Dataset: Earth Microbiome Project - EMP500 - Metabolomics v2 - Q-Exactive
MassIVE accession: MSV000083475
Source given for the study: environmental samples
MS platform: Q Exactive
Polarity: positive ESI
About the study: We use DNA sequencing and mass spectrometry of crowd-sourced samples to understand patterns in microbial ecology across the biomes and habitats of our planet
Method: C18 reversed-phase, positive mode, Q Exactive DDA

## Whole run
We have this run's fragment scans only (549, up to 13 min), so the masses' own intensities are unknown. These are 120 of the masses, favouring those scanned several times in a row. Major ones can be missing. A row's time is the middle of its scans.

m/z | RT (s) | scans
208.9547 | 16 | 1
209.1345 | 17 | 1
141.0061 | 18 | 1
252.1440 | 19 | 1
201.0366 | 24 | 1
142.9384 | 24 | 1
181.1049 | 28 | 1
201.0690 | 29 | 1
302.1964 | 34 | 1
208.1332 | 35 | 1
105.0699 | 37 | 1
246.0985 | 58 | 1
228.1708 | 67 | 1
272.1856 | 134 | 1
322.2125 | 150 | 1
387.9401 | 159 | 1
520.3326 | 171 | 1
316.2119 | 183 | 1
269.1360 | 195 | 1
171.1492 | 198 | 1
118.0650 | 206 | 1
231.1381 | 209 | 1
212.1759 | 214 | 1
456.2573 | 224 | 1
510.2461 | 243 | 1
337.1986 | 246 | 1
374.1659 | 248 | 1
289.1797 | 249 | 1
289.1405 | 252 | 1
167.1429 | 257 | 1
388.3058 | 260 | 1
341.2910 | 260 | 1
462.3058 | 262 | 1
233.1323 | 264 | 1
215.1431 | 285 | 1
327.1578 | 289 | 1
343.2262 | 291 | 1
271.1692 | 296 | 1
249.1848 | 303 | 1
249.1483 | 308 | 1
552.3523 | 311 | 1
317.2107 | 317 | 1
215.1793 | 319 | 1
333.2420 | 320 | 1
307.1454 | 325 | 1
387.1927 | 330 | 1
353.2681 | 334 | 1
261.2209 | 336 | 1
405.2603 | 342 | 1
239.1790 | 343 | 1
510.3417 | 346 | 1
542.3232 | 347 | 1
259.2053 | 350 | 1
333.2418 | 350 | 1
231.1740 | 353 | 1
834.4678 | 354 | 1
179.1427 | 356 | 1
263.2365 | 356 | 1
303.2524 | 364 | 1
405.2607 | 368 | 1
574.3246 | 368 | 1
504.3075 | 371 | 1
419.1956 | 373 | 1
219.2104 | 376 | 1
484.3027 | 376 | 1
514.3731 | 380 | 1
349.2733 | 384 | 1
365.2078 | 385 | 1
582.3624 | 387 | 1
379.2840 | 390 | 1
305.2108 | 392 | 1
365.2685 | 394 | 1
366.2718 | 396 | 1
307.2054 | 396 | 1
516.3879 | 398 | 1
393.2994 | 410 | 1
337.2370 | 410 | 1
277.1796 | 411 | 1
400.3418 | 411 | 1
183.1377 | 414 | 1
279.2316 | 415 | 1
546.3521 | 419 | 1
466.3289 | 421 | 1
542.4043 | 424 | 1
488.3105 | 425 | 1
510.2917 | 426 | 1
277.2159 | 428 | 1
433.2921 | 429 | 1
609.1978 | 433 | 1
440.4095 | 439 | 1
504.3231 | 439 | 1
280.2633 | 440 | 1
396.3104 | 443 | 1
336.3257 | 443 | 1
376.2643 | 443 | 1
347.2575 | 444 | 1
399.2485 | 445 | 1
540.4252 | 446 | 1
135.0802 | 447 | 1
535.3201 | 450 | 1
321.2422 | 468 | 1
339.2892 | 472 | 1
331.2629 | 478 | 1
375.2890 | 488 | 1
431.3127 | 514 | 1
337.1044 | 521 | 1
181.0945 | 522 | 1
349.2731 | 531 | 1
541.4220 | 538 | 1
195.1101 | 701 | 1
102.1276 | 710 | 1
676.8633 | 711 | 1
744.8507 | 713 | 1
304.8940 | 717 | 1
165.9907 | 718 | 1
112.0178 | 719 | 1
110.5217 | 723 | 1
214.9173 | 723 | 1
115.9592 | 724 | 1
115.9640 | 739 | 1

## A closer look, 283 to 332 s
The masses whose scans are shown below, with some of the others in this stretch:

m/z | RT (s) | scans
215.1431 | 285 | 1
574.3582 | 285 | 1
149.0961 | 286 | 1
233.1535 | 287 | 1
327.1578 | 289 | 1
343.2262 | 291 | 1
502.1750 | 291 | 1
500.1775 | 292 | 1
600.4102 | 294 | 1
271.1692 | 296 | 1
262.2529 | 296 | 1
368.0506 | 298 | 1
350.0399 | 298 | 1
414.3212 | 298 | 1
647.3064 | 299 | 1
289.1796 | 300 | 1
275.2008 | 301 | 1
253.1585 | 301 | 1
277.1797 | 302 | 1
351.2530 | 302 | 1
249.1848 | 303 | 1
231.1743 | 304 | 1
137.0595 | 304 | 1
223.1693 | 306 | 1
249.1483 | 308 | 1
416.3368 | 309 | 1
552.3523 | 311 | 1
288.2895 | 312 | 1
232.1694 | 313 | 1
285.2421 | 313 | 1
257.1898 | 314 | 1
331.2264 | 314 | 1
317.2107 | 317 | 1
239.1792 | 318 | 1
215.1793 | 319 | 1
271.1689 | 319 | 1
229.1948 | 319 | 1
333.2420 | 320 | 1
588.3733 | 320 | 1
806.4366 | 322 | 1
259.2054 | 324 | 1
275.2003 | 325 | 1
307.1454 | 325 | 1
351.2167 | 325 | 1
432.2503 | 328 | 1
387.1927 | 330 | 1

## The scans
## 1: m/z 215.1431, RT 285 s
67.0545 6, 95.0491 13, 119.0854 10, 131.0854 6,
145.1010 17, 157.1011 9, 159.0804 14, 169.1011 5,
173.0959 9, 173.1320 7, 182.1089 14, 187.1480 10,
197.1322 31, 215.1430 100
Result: The ion is C15H19O+. Likely class: Prenol lipids.
Assigned peaks:
67.0545 C5H7+
95.0491 C6H7O+
119.0854 C9H11+ (loss of C6H8O)
131.0854 C10H11+ (loss of C5H8O)
145.1010 C11H13+ (loss of C4H6O)
157.1011 C12H13+ (loss of C3H6O)
159.0804 C11H11O+ (loss of C4H8)
169.1011 C13H13+ (loss of C2H6O)
173.0959 C12H13O+ (loss of C3H6)
173.1320 C13H17+ (loss of C2H2O)
182.1089 C14H14+•
187.1480 C14H19+ (loss of CO)
197.1322 C15H17+ (loss of H2O)
215.1430 C15H19O+ (precursor)

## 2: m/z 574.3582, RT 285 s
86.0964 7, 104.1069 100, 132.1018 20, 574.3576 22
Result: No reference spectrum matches. Tentative formulas, best first: C29H52NO10+ 0.84. If C29H52NO10+: fragment formulas: 132.1018 C6H14NO2+, 104.1069 C5H14NO+, 86.0964 C5H12N+.

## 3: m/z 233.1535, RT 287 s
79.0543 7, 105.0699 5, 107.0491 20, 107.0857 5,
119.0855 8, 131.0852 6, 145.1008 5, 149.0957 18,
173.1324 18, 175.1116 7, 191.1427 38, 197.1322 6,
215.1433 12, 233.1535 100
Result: The ion is C15H21O2+.
Assigned peaks:
79.0543 C6H7+
105.0699 C8H9+
107.0491 C7H7O+
107.0857 C8H11+
119.0855 C9H11+
131.0852 C10H11+
145.1008 C11H13+ (loss of C4H8O2)
149.0957 C10H13O+ (loss of C5H8O)
173.1324 C13H17+ (loss of C2H4O2)
175.1116 C12H15O+ (loss of C3H6O)
191.1427 C13H19O+ (loss of C2H2O)
197.1322 C15H17+ (loss of 2 H2O)
215.1433 C15H19O+ (loss of H2O)
233.1535 C15H21O2+ (precursor)

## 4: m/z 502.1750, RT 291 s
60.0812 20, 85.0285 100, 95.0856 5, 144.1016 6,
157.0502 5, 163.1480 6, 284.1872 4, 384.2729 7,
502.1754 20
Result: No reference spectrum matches. No formula scored well. Small ions: 163.1480 C12H19+, 144.1016 C7H14NO2+, 95.0856 C7H11+, 85.0285 C4H5O2+, 60.0812 C3H10N+.

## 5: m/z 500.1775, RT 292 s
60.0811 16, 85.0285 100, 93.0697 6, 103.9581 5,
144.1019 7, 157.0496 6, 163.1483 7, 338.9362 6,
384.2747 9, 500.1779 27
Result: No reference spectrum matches. No formula scored well. Small ions: 163.1483 C12H19+, 157.0496 C7H9O4+, 144.1019 C7H14NO2+, 93.0697 C7H9+, 85.0285 C4H5O2+, 60.0811 C3H10N+.

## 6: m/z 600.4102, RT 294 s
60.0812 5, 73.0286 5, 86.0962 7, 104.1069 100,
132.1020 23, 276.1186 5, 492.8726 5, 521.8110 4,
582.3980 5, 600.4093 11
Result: Ion C32H58NO9+; neutral C32H57NO9, RDBE 5; structure open.
Assigned peaks:
60.0812 C3H10N+
73.0286 C3H5O2+
86.0962 C5H12N+
104.1069 C5H14NO+
132.1020 C6H14NO2+
582.3980 C32H56NO8+ (loss of H2O)
600.4093 C32H58NO9+ (precursor)

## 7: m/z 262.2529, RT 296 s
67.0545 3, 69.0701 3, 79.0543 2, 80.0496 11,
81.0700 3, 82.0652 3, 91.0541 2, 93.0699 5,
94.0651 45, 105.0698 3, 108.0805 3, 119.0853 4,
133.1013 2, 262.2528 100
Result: The ion is C18H32N+.
Assigned peaks:
67.0545 C5H7+
69.0701 C5H9+
79.0543 C6H7+
80.0496 C5H6N+
81.0700 C6H9+
82.0652 C5H8N+
91.0541 C7H7+
93.0699 C7H9+
94.0651 C6H8N+
105.0698 C8H9+
108.0805 C7H10N+
119.0853 C9H11+
133.1013 C10H13+
262.2528 C18H32N+ (precursor)

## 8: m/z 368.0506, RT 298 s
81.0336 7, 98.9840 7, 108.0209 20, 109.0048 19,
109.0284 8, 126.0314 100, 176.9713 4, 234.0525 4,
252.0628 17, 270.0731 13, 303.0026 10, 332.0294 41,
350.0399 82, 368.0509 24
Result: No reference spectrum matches. Tentative formulas, best first: C13H16NNaO8P+ 0.51; C14H16ClNNaO7+ 0.38; C10H20KNO9P+ 0.09. The first would be C13H16NO8P as [M+Na]+. If C13H16NNaO8P+: peaks explained: 350.0399 C13H14NNaO7P+, 270.0731 C13H13NNaO4+, 234.0525 C8H13NO5P+, 109.0284 C6H5O2+, 81.0336 C5H5O+. Neutral losses: H2O to 350.0399, 2 H2O to 332.0294, H3PO4 to 270.0731.

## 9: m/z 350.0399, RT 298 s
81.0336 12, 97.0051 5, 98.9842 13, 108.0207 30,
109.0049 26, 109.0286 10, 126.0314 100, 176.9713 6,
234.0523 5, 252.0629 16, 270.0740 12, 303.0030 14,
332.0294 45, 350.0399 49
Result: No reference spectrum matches. Tentative formulas, best first: C14H14ClNNaO6+ 0.46. Neutral losses: H2O to 332.0294, HPO3 to 270.0740, H3PO4 to 252.0629. Small ions: 109.0286 C6H5O2+, 81.0336 C5H5O+.

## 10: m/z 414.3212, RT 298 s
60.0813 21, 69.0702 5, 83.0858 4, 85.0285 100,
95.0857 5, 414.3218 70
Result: Fragments are those of a acylcarnitine. Mass fits CAR 16:1;O, C23H43NO5, as [M+H]+.
Assigned peaks:
60.0813 C3H10N+
69.0702 C5H9+
83.0858 C6H11+
85.0285 C4H5O2+
95.0857 C7H11+
414.3218 C23H44NO5+ (precursor)

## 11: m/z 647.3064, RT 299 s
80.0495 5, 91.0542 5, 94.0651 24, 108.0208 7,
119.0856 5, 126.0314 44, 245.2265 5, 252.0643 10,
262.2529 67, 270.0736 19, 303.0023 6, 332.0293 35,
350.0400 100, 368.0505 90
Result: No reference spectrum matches. No formula scored well. Small ions: 119.0856 C9H11+, 94.0651 C6H8N+, 91.0542 C7H7+.

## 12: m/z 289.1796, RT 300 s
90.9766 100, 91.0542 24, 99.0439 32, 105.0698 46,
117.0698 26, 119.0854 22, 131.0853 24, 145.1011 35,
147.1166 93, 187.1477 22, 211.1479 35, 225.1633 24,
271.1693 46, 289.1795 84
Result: The ion is C18H25O3+.
Structure candidates, most likely first:
CCC=CCC1C(=O)C=CC1C=CC(O)CCCCC(=O)O as [M+H-H2O]+, p=7%
CC12CCC3C(CCC45CC(=O)CCC34O5)C1CCC2=O as [M+H]+, p=6%
CC12CCC3C(CC=C4OC(=O)CCC43C)C1CCC2=O as [M+H]+, p=3%
none of these, p=84%
Assigned peaks:
91.0542 C7H7+
99.0439 C5H7O2+
105.0698 C8H9+
117.0698 C9H9+
119.0854 C9H11+
131.0853 C10H11+
145.1011 C11H13+
147.1166 C11H15+
187.1477 C14H19+
211.1479 C16H19+ (loss of C2H6O3)
225.1633 C17H21+ (loss of CH2O2 + H2O)
271.1693 C18H23O2+ (loss of H2O)
289.1795 C18H25O3+ (precursor)

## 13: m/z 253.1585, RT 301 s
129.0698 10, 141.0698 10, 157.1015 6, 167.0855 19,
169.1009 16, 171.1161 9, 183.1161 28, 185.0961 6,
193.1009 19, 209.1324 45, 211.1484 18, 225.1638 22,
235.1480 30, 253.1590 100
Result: The ion is C18H21O+.
Assigned peaks:
129.0698 C10H9+
141.0698 C11H9+
157.1015 C12H13+ (loss of C6H8O)
167.0855 C13H11+ (loss of C5H10O)
169.1009 C13H13+ (loss of C5H8O)
171.1161 C13H15+ (loss of C5H6O)
183.1161 C14H15+ (loss of C4H6O)
185.0961 C13H13O+ (loss of C5H8)
193.1009 C15H13+ (loss of C3H8O)
209.1324 C16H17+ (loss of C2H4O)
211.1484 C16H19+ (loss of C2H2O)
225.1638 C17H21+ (loss of CO)
235.1480 C18H19+ (loss of H2O)
253.1590 C18H21O+ (precursor)

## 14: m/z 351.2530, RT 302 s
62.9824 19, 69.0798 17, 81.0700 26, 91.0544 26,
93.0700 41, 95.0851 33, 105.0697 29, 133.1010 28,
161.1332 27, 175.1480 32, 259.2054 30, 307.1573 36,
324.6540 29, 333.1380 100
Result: Best ion formula, uncertain: C21H35O4+.
Structure candidates, most likely first:
Tetrahydrocorticosterone, CC12CC(O)C3C(CCC4CC(O)CCC43C)C1CCC2C(=O)CO as [M+H]+, p=32%
Tetrahydrodeoxycortisol, CC12CCC(O)CC1CCC1C2CCC2(C)C1CCC2(O)C(=O)CO as [M+H]+, p=7%
Beta-Cortol, CC12CCC(O)CC1CCC1C2C(O)CC2(C)C1CCC2(O)C(O)CO as [M+H-H2O]+, p=5%
none of these, p=56%
Assigned peaks:
81.0700 C6H9+
91.0544 C7H7+
93.0700 C7H9+
95.0851 C7H11+
105.0697 C8H9+
133.1010 C10H13+
161.1332 C12H17+
175.1480 C13H19+
259.2054 C18H27O+ (loss of C3H8O3)

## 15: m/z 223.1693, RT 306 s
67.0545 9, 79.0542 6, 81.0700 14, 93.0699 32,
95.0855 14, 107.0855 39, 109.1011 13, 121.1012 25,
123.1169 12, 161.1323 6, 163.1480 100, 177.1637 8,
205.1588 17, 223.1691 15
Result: The ion is C14H23O2+.
Assigned peaks:
67.0545 C5H7+
79.0542 C6H7+
81.0700 C6H9+
93.0699 C7H9+
95.0855 C7H11+
107.0855 C8H11+
109.1011 C8H13+
121.1012 C9H13+
123.1169 C9H15+
161.1323 C12H17+ (loss of C2H6O2)
163.1480 C12H19+ (loss of C2H4O2)
177.1637 C13H21+ (loss of CH2O2)
205.1588 C14H21O+ (loss of H2O)
223.1691 C14H23O2+ (precursor)

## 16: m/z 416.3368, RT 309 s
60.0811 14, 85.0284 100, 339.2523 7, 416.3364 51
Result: [M+H]+ of CAR 16:0;O, C23H45NO5 (rule-based lipid annotation).
Assigned peaks:
60.0811 C3H10N+
85.0284 C4H5O2+
339.2523 C20H35O4+
416.3364 C23H46NO5+ (precursor)

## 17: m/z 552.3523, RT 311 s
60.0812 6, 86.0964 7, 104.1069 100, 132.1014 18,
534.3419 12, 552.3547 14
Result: Precursor ion composition C30H50NO8+; no structure assigned.
Assigned peaks:
60.0812 C3H10N+
86.0964 C5H12N+
104.1069 C5H14NO+
132.1014 C6H14NO2+
534.3419 C30H48NO7+ (loss of H2O)
552.3547 C30H50NO8+ (precursor)

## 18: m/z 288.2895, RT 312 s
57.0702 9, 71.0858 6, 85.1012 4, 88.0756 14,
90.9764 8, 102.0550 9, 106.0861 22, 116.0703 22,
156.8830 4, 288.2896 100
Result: The ion is C17H38NO2+. Likely class: Fatty Acyls.
Assigned peaks:
57.0702 C4H9+
71.0858 C5H11+
85.1012 C6H13+
288.2896 C17H38NO2+ (precursor)

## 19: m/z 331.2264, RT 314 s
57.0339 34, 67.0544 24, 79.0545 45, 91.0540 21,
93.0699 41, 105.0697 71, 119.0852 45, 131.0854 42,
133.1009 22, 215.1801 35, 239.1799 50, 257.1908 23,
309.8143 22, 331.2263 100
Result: The ion is C21H31O3+.
Assigned peaks:
57.0339 C3H5O+
67.0544 C5H7+
79.0545 C6H7+
91.0540 C7H7+
93.0699 C7H9+
105.0697 C8H9+
119.0852 C9H11+
131.0854 C10H11+
133.1009 C10H13+
215.1801 C16H23+
239.1799 C18H23+ (loss of C3H8O3)
331.2263 C21H31O3+ (precursor)

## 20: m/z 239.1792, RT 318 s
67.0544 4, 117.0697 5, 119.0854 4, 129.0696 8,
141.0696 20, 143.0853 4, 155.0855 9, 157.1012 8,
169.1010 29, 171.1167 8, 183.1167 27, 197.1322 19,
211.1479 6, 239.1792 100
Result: The ion is C18H23+.
Assigned peaks:
67.0544 C5H7+
117.0697 C9H9+
119.0854 C9H11+
129.0696 C10H9+
141.0696 C11H9+ (loss of C7H14)
143.0853 C11H11+ (loss of C7H12)
155.0855 C12H11+ (loss of C6H12)
157.1012 C12H13+ (loss of C6H10)
169.1010 C13H13+ (loss of C5H10)
171.1167 C13H15+ (loss of C5H8)
183.1167 C14H15+ (loss of C4H8)
197.1322 C15H17+ (loss of C3H6)
211.1479 C16H19+ (loss of C2H4)
239.1792 C18H23+ (precursor)

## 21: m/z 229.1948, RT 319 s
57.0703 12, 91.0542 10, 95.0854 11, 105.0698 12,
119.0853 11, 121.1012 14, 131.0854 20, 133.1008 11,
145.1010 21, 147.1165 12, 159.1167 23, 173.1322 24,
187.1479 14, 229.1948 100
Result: The ion is C17H25+.
Assigned peaks:
57.0703 C4H9+
91.0542 C7H7+
95.0854 C7H11+
105.0698 C8H9+
119.0853 C9H11+
121.1012 C9H13+
131.0854 C10H11+ (loss of C7H14)
133.1008 C10H13+ (loss of C7H12)
145.1010 C11H13+ (loss of C6H12)
147.1165 C11H15+ (loss of C6H10)
159.1167 C12H15+ (loss of C5H10)
173.1322 C13H17+ (loss of C4H8)
187.1479 C14H19+ (loss of C3H6)
229.1948 C17H25+ (precursor)

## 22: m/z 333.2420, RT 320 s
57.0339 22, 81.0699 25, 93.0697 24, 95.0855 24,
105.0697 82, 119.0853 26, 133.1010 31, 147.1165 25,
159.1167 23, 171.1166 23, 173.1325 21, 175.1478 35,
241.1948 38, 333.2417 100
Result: The ion is C21H33O3+.
Assigned peaks:
57.0339 C3H5O+
81.0699 C6H9+
93.0697 C7H9+
95.0855 C7H11+
105.0697 C8H9+
119.0853 C9H11+
133.1010 C10H13+
147.1165 C11H15+
159.1167 C12H15+
171.1166 C13H15+
173.1325 C13H17+
175.1478 C13H19+
241.1948 C18H25+ (loss of C3H8O3)
333.2417 C21H33O3+ (precursor)

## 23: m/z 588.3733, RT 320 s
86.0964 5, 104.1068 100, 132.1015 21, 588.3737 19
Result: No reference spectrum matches. Tentative formulas, best first: C30H54NO10+ 0.81. If C30H54NO10+: fragments: 132.1015 C6H14NO2+, 104.1068 C5H14NO+, 86.0964 C5H12N+.

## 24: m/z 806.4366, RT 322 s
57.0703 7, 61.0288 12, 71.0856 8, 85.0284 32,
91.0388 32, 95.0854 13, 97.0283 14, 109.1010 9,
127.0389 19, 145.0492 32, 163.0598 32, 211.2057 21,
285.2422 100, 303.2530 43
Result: C35H68NO19+; most likely C35H64O19 as [M+NH4]+. No structure assigned.
Assigned peaks:
57.0703 C4H9+
61.0288 C2H5O2+
71.0856 C5H11+
85.0284 C4H5O2+
91.0388 C3H7O3+
95.0854 C7H11+
97.0283 C5H5O2+
109.1010 C8H13+
127.0389 C6H7O3+
145.0492 C6H9O4+
163.0598 C6H11O5+
211.2057 C14H27O+
285.2422 C17H33O3+
303.2530 C17H35O4+

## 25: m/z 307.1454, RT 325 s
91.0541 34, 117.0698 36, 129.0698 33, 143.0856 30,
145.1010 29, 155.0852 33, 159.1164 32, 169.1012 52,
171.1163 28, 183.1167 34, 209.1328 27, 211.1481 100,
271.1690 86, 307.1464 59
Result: Best ion formula, uncertain: C18H24ClO2+.
Assigned peaks:
91.0541 C7H7+
117.0698 C9H9+
129.0698 C10H9+
143.0856 C11H11+
145.1010 C11H13+
155.0852 C12H11+
159.1164 C12H15+
169.1012 C13H13+
171.1163 C13H15+
183.1167 C14H15+
209.1328 C16H17+
211.1481 C16H19+ (loss of C2H5ClO2)
271.1690 C18H23O2+ (loss of HCl)
307.1464 C18H24ClO2+ (precursor)

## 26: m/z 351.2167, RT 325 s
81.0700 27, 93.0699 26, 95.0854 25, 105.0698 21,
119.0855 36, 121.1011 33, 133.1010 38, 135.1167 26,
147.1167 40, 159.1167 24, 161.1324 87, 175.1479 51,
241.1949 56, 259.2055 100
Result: The ion is C20H31O5+.
Assigned peaks:
81.0700 C6H9+
93.0699 C7H9+
95.0854 C7H11+
105.0698 C8H9+
119.0855 C9H11+
121.1011 C9H13+
133.1010 C10H13+
135.1167 C10H15+
147.1167 C11H15+
159.1167 C12H15+
161.1324 C12H17+
175.1479 C13H19+
241.1949 C18H25+
259.2055 C18H27O+ (loss of C2H4O4)

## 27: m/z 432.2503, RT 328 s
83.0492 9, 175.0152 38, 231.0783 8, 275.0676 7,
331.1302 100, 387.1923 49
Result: Best ion formula, uncertain: C21H39NO6P+. Another ion of the same compound would help confirm this.
Assigned peaks:
83.0492 C5H7O+
175.0152 C6H8O4P+
231.0783 C10H16O4P+
275.0676 C11H16O6P+
331.1302 C15H24O6P+
387.1923 C19H32O6P+ (loss of C2H7N)

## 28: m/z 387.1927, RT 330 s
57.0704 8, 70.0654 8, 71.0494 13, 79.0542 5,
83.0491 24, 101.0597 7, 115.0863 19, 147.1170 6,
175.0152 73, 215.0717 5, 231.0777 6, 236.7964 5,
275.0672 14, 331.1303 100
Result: Best ion formula, uncertain: C21H27N2O5+.

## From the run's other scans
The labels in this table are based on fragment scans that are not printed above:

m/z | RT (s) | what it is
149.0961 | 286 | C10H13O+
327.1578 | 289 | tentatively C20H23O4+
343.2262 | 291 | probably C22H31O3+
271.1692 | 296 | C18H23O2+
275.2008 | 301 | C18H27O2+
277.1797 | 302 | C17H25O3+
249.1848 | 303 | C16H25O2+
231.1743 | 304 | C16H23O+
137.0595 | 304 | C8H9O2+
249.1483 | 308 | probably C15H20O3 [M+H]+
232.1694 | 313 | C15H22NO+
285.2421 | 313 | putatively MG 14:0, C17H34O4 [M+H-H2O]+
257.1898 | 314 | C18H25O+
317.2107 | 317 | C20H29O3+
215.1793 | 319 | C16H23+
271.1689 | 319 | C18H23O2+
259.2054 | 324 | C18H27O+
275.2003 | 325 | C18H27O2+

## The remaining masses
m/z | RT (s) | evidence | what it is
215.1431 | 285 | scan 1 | C15H19O+
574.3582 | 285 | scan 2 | unlabelled
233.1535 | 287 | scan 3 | C15H21O2+
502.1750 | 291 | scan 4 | unlabelled
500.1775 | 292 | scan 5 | unlabelled
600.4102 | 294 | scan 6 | C32H58NO9+
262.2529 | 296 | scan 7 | C18H32N+
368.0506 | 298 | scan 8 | unlabelled
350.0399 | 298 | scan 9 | unlabelled
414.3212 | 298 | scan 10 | CAR 16:1;O, C23H43NO5 [M+H]+
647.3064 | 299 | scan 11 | unlabelled
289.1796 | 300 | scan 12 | C18H25O3+
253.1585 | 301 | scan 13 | C18H21O+
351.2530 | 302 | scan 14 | tentatively C21H35O4+
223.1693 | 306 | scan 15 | C14H23O2+
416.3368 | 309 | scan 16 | CAR 16:0;O, C23H45NO5 [M+H]+
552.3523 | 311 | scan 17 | C30H50NO8+
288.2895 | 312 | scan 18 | C17H38NO2+
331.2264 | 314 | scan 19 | C21H31O3+
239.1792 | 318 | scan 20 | C18H23+
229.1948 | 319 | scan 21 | C17H25+
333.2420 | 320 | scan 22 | C21H33O3+
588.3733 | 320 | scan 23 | unlabelled
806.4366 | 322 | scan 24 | probably C35H64O19 [M+NH4]+
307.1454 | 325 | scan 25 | tentatively C18H24ClO2+
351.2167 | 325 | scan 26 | C20H31O5+
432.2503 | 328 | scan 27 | tentatively C21H39NO6P+
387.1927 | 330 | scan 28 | tentatively C21H27N2O5+